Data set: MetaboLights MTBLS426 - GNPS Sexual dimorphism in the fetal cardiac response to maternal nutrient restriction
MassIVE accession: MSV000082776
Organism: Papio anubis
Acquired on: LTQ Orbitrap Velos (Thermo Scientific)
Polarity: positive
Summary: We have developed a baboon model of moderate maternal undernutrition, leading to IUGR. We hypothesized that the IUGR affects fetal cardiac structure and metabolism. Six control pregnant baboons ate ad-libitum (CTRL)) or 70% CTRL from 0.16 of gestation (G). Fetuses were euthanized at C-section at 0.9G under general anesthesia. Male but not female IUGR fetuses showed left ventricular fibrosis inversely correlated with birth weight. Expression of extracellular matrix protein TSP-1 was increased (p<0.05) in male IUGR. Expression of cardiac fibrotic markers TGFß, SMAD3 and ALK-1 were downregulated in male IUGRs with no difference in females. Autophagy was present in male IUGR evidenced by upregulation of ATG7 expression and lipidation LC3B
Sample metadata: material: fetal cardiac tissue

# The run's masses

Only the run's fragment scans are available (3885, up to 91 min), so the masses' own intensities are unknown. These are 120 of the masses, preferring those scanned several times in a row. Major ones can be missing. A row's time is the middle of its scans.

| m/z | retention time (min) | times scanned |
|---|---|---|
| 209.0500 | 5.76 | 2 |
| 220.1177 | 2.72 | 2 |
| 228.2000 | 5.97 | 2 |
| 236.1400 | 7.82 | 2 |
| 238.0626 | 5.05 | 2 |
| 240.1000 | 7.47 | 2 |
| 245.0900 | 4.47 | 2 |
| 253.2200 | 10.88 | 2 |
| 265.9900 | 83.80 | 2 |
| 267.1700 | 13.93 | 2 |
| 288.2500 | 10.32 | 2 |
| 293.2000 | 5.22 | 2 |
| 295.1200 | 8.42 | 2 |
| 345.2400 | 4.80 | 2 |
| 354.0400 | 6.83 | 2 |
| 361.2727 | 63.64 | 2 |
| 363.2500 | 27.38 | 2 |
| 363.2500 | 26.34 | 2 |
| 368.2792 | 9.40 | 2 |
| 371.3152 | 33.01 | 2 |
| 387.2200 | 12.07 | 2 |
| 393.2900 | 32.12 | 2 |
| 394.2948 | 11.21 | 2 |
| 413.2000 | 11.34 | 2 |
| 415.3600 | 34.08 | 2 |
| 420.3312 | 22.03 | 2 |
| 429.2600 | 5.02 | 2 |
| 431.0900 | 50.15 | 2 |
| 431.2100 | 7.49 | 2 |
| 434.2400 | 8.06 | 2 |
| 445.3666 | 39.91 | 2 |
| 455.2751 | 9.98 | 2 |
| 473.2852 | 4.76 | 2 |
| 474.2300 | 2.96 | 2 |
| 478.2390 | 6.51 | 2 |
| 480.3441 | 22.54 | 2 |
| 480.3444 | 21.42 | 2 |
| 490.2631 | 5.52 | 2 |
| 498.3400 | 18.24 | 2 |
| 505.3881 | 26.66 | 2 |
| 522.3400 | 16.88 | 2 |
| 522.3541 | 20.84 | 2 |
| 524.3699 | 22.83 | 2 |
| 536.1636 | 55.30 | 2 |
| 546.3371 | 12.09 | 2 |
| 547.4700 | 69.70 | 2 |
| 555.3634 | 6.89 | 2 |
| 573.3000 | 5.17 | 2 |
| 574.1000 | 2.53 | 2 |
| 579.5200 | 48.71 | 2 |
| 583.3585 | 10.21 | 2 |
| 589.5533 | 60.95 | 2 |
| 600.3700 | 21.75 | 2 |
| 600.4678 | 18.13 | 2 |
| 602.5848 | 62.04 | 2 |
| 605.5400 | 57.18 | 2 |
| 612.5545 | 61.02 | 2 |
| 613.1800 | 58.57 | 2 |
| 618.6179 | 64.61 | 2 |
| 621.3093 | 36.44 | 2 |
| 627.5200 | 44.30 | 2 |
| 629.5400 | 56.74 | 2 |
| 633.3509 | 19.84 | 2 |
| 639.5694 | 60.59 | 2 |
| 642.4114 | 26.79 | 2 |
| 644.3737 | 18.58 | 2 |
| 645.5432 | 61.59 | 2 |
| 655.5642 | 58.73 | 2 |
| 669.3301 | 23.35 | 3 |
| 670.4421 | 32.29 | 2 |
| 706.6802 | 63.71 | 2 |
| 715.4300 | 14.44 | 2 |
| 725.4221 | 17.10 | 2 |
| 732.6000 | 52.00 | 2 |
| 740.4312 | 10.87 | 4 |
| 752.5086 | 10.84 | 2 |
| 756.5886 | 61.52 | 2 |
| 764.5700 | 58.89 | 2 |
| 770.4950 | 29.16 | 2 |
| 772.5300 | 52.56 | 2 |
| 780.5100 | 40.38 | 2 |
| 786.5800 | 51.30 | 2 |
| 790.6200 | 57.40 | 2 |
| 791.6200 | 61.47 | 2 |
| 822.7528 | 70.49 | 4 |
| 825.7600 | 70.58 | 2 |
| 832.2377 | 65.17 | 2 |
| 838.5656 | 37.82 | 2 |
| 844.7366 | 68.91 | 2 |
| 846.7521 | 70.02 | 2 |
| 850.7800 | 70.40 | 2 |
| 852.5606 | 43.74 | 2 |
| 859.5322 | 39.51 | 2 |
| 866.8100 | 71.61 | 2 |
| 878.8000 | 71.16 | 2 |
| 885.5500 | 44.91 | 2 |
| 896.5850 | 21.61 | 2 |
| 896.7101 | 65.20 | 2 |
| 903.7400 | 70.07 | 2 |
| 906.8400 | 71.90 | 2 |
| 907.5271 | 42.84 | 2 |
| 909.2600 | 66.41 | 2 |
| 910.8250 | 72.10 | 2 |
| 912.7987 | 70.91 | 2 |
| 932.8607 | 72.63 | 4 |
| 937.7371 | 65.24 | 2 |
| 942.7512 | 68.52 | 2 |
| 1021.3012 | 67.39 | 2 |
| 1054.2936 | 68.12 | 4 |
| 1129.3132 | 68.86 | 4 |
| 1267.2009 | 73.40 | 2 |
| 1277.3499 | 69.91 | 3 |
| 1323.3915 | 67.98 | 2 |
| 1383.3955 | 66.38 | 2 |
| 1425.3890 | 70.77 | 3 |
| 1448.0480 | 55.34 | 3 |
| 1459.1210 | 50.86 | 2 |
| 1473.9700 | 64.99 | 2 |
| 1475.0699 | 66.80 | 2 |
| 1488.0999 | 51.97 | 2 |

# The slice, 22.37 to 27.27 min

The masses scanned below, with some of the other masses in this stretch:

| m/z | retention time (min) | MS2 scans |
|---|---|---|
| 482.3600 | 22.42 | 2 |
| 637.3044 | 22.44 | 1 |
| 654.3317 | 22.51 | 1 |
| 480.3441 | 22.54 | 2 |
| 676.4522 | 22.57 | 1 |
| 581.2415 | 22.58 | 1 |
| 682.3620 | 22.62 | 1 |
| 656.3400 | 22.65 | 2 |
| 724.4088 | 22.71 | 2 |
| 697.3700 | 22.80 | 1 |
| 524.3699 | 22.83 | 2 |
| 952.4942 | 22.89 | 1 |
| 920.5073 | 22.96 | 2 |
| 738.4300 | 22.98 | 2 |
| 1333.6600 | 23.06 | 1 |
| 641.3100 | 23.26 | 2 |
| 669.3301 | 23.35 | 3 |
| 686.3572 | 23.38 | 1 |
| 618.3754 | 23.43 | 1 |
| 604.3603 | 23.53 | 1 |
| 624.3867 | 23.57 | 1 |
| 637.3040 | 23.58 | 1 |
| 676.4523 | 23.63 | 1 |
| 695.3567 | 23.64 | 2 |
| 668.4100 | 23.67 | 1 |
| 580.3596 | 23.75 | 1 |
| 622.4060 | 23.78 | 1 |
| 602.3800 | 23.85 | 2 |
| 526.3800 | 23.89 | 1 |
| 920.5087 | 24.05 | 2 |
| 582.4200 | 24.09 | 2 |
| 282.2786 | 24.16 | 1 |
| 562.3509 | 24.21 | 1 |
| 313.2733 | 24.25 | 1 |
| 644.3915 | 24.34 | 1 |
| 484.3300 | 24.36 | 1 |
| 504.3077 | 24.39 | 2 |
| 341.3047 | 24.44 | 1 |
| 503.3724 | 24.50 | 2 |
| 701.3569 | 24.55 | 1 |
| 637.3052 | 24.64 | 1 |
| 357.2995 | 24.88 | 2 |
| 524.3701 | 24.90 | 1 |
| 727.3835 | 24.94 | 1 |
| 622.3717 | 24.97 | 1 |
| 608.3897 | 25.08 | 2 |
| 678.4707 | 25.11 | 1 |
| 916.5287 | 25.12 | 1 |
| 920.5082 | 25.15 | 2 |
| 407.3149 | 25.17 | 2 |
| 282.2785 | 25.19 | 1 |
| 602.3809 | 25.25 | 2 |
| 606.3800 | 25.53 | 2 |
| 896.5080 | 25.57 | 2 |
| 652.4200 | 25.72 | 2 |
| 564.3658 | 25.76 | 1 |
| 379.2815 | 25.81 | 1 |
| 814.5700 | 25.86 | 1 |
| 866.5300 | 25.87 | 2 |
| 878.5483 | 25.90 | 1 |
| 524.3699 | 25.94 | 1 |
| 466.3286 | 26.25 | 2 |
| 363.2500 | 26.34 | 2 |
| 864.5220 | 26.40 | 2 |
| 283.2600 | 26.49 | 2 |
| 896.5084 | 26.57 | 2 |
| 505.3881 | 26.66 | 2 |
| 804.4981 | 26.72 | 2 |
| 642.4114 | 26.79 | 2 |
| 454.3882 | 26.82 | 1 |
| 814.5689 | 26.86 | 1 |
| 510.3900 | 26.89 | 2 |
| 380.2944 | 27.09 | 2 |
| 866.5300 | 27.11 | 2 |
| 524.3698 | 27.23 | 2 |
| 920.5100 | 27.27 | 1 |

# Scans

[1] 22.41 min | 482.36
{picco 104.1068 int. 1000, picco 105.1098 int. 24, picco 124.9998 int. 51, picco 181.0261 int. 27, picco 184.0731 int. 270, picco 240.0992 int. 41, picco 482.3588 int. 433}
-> LPC O-16:0, C24H52NO6P, [M+H]+ (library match). The isomer PC O-16:0 fits about as well. Class: ether lysophosphatidylcholine.
Assigned peaks: 104.1068: C5H14NO+; 124.9998: C2H6O4P+; 181.0261: C5H10O5P+; 184.0731: C5H15NO4P+; 240.0992: C8H19NO5P+; 482.3588: precursor

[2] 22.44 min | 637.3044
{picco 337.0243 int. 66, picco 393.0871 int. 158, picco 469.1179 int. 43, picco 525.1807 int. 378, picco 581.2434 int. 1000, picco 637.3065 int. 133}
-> Not annotated.

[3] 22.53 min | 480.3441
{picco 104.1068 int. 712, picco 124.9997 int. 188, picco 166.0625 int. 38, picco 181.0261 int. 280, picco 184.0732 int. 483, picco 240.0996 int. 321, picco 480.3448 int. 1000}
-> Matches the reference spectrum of LPC O-16:1: C24H50NO6P, ion [M+H]+. The chain is known only by its carbons and double bonds. Belongs to ether lysophosphatidylcholine.
Assigned peaks: 104.1068: C5H14NO+; 124.9997: C2H6O4P+; 181.0261: C5H10O5P+; 184.0732: C5H15NO4P+; 240.0996: C8H19NO5P+; 480.3448: precursor

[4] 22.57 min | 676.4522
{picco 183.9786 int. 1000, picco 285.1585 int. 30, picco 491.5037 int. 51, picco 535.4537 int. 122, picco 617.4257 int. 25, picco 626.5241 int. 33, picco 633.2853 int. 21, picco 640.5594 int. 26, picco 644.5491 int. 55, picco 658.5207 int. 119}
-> No annotation.

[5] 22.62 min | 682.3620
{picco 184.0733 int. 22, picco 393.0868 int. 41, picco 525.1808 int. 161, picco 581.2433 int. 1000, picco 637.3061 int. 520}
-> Not annotated.

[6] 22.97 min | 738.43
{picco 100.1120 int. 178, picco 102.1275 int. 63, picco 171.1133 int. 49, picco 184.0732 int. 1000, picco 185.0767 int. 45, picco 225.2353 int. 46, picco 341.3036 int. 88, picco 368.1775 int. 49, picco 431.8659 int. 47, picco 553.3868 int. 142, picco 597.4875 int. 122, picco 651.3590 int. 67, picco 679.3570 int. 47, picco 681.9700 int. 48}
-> By mass alone: 102.1275 C6H16N+, 100.1120 C6H14N+.

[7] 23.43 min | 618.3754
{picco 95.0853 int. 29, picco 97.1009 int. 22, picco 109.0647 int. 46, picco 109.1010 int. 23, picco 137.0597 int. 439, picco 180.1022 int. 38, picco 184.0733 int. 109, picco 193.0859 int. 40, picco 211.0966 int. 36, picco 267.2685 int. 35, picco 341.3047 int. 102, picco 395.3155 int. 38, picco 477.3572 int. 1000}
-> No confident match or formula.

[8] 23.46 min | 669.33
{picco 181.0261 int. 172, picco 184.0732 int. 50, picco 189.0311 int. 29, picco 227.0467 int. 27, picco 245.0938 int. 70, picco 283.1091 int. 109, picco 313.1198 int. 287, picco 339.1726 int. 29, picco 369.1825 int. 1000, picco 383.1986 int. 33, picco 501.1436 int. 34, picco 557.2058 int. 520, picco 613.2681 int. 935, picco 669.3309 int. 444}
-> Not annotated.

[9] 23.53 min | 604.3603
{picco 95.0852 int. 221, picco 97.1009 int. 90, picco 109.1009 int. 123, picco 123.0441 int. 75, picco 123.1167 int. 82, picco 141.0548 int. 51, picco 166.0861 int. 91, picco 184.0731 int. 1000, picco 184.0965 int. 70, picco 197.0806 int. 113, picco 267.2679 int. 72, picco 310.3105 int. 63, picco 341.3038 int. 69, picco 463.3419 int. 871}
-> By mass alone: 141.0548 C7H9O3+, 123.1167 C9H15+, 109.1009 C8H13+, 97.1009 C7H13+, 95.0852 C7H11+.

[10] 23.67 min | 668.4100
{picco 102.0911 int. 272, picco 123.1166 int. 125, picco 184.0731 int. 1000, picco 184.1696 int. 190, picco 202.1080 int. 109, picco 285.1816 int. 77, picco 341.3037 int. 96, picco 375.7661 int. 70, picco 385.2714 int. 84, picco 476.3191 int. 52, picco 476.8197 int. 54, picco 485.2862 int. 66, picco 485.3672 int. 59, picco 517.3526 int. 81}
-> By mass alone: 123.1166 C9H15+.

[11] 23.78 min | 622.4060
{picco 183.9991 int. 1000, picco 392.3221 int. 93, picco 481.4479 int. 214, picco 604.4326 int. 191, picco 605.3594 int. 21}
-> Unknown.

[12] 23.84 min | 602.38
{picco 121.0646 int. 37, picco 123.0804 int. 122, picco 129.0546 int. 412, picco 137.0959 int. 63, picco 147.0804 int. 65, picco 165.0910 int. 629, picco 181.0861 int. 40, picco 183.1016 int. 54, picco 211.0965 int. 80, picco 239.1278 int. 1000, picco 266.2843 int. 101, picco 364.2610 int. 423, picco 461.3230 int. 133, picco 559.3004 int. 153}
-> Unknown.

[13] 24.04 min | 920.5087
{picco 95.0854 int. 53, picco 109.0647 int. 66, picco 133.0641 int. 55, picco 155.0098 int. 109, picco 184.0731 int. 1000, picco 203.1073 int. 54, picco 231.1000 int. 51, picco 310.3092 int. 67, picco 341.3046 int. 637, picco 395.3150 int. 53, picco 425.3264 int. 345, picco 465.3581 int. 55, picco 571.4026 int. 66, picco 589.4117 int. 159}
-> By mass alone: 95.0854 C7H11+.

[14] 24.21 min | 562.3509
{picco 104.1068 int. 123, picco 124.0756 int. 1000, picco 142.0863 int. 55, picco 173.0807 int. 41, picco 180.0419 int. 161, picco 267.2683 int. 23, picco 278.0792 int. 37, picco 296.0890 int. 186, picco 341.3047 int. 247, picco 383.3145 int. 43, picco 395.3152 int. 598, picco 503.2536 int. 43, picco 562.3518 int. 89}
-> By mass alone: 142.0863 C7H12NO2+, 104.1068 C5H14NO+.

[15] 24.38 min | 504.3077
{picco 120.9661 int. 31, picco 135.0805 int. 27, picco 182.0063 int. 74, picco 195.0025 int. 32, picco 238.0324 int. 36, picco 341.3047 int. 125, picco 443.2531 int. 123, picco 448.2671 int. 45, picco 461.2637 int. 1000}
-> LPE 18:0, C23H48NO7P, [M+Na]+ (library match). Belongs to lysophosphatidylethanolamine.
Assigned peaks: 195.0025: C3H9NaO6P+; 341.3047: C21H41O3+; 443.2531: C21H41NaO6P+ (loss of C2H7NO); 461.2637: C21H43NaO7P+ (loss of C2H5N)

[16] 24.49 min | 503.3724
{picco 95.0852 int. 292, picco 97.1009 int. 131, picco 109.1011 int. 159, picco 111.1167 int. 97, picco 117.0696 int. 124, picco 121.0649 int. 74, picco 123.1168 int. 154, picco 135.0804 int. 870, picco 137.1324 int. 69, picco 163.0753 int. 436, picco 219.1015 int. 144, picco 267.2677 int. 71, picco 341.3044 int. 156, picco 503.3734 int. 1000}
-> By mass alone: 137.1324 C10H17+, 123.1168 C9H15+, 121.0649 C8H9O+, 117.0696 C9H9+, 111.1167 C8H15+, 109.1011 C8H13+, 97.1009 C7H13+, 95.0852 C7H11+.

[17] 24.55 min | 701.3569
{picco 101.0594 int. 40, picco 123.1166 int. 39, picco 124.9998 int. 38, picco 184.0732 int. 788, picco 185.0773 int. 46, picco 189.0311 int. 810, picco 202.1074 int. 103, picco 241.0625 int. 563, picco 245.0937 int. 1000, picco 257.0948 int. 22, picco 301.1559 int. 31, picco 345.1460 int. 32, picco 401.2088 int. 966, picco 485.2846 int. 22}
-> Unassigned.

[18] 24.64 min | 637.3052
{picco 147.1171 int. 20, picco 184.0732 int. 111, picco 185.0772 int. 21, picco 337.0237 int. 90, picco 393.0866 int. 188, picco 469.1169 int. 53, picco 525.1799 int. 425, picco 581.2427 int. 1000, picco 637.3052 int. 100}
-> Unassigned.

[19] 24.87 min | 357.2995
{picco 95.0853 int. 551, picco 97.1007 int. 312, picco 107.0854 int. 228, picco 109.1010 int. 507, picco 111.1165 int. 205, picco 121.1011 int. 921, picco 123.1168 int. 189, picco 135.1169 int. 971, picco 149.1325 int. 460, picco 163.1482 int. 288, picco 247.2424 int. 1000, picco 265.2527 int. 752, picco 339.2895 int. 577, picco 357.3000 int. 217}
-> [M+H]+ of MG 18:1, C21H40O4; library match, given at the level the spectrum supports. (monoacylglycerol).
Assigned peaks: 95.0853: C7H11+; 97.1007: C7H13+; 107.0854: C8H11+; 109.1010: C8H13+; 111.1165: C8H15+; 121.1011: C9H13+; 123.1168: C9H15+; 135.1169: C10H15+; 149.1325: C11H17+; 163.1482: C12H19+; 247.2424: C18H31+; 265.2527: C18H33O+ (loss of C3H8O3); 339.2895: C21H39O3+ (loss of H2O); 357.3000: precursor

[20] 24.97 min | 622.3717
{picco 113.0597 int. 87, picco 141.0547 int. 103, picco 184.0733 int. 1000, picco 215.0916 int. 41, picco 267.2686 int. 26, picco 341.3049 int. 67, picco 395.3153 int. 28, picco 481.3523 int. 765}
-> By mass alone: 141.0547 C7H9O3+.

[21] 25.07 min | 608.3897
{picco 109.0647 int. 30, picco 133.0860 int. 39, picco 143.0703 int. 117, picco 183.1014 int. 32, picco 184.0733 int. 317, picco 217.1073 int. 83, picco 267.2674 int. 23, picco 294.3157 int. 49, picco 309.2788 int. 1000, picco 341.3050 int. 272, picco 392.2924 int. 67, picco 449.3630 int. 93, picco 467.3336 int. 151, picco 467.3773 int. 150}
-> By mass alone: 143.0703 C7H11O3+.

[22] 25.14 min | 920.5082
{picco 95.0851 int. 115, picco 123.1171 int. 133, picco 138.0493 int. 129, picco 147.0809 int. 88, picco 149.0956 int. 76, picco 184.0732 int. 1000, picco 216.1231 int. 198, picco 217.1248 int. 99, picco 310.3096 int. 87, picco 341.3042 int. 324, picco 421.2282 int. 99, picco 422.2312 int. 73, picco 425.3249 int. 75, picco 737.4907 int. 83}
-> By mass alone: 123.1171 C9H15+, 95.0851 C7H11+.

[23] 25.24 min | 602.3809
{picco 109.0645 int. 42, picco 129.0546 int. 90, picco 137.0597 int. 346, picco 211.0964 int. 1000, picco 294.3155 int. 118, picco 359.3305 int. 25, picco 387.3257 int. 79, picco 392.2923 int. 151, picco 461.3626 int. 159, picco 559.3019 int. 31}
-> Not annotated.

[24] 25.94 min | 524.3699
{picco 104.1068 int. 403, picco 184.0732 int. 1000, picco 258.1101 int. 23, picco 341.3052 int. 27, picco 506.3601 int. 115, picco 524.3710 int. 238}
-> Lipid: LPC 18:0 (C26H54NO7P, [M+H]+).
Assigned peaks: 104.1068: C5H14NO+; 184.0732: C5H15NO4P+; 506.3601: C26H53NO6P+ (loss of H2O); 524.3710: precursor

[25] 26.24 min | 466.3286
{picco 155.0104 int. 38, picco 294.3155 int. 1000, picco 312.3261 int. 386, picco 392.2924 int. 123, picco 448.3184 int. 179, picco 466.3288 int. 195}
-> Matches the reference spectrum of LPE O-18:1: C23H48NO6P, ion [M+H]+. Compound class: ether lysophosphatidylethanolamine.
Assigned peaks: 155.0104: C3H8O5P+; 294.3155: C20H40N+; 312.3261: C20H42NO+; 392.2924: C20H43NO4P+ (loss of C3H6O2); 466.3288: precursor

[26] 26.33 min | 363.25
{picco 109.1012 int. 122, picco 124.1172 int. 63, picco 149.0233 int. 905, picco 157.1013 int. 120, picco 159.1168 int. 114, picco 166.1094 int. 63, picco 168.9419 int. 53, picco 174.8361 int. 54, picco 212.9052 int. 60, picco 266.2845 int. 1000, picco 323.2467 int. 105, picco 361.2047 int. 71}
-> By mass alone: 159.1168 C12H15+, 157.1013 C12H13+, 109.1012 C8H13+.

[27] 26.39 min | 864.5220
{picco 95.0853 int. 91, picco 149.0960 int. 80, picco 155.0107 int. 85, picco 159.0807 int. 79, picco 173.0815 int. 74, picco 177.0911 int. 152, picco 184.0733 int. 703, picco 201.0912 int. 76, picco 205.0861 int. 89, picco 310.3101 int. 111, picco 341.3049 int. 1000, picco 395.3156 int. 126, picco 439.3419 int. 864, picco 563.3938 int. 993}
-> By mass alone: 95.0853 C7H11+.

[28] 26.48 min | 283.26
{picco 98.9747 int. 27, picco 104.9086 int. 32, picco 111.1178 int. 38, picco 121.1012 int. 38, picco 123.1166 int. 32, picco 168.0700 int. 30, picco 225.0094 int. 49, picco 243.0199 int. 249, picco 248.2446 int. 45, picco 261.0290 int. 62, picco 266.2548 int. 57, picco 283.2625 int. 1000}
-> Not annotated.

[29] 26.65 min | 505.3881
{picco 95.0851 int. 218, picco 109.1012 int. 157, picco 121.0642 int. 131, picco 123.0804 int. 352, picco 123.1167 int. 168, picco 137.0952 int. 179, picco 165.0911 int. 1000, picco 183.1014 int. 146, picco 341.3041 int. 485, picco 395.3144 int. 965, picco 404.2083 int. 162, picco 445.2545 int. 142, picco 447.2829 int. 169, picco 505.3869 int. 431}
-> By mass alone: 123.1167 C9H15+, 109.1012 C8H13+, 95.0851 C7H11+.

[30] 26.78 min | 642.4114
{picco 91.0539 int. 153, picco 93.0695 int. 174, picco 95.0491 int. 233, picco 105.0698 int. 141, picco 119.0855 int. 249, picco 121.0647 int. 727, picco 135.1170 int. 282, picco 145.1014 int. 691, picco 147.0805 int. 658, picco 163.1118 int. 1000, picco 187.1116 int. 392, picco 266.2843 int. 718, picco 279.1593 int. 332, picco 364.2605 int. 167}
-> By mass alone: 145.1014 C11H13+, 135.1170 C10H15+, 119.0855 C9H11+, 105.0698 C8H9+, 93.0695 C7H9+, 91.0539 C7H7+. Often a marker: 91.0539 (benzyl or tropylium); isomers are possible.

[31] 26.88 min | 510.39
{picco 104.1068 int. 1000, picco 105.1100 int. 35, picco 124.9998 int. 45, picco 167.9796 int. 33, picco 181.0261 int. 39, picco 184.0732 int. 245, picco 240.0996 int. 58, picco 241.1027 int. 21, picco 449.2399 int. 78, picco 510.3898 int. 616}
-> LPC O-18:0, C26H56NO6P, [M+H]+ (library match). Compound class: ether lysophosphatidylcholine.
Assigned peaks: 104.1068: C5H14NO+; 124.9998: C2H6O4P+; 181.0261: C5H10O5P+; 184.0732: C5H15NO4P+; 240.0996: C8H19NO5P+; 510.3898: precursor

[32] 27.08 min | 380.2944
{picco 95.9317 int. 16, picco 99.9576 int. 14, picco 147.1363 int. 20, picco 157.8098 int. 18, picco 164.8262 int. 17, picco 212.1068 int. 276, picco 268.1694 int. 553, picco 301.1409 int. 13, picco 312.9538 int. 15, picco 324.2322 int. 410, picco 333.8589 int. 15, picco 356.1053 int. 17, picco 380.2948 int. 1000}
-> Not annotated.

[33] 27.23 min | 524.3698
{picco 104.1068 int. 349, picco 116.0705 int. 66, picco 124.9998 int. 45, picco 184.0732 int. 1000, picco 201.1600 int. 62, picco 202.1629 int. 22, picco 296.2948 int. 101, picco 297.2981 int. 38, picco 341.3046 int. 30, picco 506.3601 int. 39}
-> Lipid: LPC 18:0 (C26H54NO7P, [M+H]+).
Assigned peaks: 104.1068: C5H14NO+; 116.0705: C5H10NO2+; 124.9998: C2H6O4P+; 184.0732: C5H15NO4P+; 296.2948: C19H38NO+

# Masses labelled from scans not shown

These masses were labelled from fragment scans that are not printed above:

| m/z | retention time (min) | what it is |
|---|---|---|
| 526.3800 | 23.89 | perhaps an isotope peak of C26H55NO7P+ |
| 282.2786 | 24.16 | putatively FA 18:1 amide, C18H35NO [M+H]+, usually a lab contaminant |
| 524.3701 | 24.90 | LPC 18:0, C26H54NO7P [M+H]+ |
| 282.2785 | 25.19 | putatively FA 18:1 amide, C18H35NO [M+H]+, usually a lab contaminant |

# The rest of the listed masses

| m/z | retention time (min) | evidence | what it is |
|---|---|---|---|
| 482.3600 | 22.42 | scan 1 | putatively LPC O-16:0 or an isomer, C24H52NO6P [M+H]+ |
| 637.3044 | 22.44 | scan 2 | unknown |
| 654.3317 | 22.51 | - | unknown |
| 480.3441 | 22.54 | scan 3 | putatively LPC O-16:1, C24H50NO6P [M+H]+ |
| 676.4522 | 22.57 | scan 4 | unknown |
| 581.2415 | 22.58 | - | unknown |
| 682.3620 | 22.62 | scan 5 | unknown |
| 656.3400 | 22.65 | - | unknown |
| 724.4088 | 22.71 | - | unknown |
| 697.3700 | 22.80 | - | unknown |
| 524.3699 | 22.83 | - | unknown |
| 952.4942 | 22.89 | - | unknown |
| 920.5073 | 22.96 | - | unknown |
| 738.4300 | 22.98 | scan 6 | unknown |
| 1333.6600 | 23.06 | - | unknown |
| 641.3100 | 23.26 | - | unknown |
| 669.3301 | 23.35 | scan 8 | unknown |
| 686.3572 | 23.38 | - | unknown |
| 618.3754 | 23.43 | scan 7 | unknown |
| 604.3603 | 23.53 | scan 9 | unknown |
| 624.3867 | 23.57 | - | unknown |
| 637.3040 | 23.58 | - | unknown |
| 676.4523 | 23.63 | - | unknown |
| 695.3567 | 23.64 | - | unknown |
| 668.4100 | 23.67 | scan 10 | unknown |
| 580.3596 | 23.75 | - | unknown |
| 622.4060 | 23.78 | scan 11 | unknown |
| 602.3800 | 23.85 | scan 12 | unknown |
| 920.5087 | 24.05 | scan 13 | unknown |
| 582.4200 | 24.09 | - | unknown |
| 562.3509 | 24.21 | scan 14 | unknown |
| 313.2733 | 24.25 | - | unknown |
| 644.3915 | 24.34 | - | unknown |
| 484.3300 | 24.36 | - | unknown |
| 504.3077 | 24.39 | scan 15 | putatively LPE 18:0, C23H48NO7P [M+Na]+ |
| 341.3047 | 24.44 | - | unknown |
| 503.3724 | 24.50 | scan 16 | unknown |
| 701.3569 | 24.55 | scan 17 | unknown |
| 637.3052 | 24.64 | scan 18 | unknown |
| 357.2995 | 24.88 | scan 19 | putatively MG 18:1, C21H40O4 [M+H]+ |
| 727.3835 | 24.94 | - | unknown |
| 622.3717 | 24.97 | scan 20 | unknown |
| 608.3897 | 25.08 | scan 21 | unknown |
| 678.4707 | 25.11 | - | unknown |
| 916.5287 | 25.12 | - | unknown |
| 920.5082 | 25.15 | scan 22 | unknown |
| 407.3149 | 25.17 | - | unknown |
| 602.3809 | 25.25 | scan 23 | unknown |
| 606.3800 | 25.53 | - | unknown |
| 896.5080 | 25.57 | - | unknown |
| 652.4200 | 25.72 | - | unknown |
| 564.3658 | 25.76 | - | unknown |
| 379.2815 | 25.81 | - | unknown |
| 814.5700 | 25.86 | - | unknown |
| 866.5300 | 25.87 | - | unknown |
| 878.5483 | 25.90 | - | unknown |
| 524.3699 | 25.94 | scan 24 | LPC 18:0, C26H54NO7P [M+H]+ |
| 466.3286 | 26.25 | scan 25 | putatively LPE O-18:1, C23H48NO6P [M+H]+ |
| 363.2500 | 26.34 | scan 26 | unknown |
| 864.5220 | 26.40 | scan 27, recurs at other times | unknown (perhaps background, or a peak's tail) |
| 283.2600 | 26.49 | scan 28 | unknown |
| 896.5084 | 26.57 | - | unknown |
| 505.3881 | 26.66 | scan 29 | unknown |
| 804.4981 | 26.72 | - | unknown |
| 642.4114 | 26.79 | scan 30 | unknown |
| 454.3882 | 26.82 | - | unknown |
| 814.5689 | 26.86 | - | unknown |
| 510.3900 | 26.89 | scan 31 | putatively LPC O-18:0, C26H56NO6P [M+H]+ |
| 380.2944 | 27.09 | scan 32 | unknown |
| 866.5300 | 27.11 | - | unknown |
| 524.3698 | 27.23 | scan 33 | LPC 18:0, C26H54NO7P [M+H]+ |
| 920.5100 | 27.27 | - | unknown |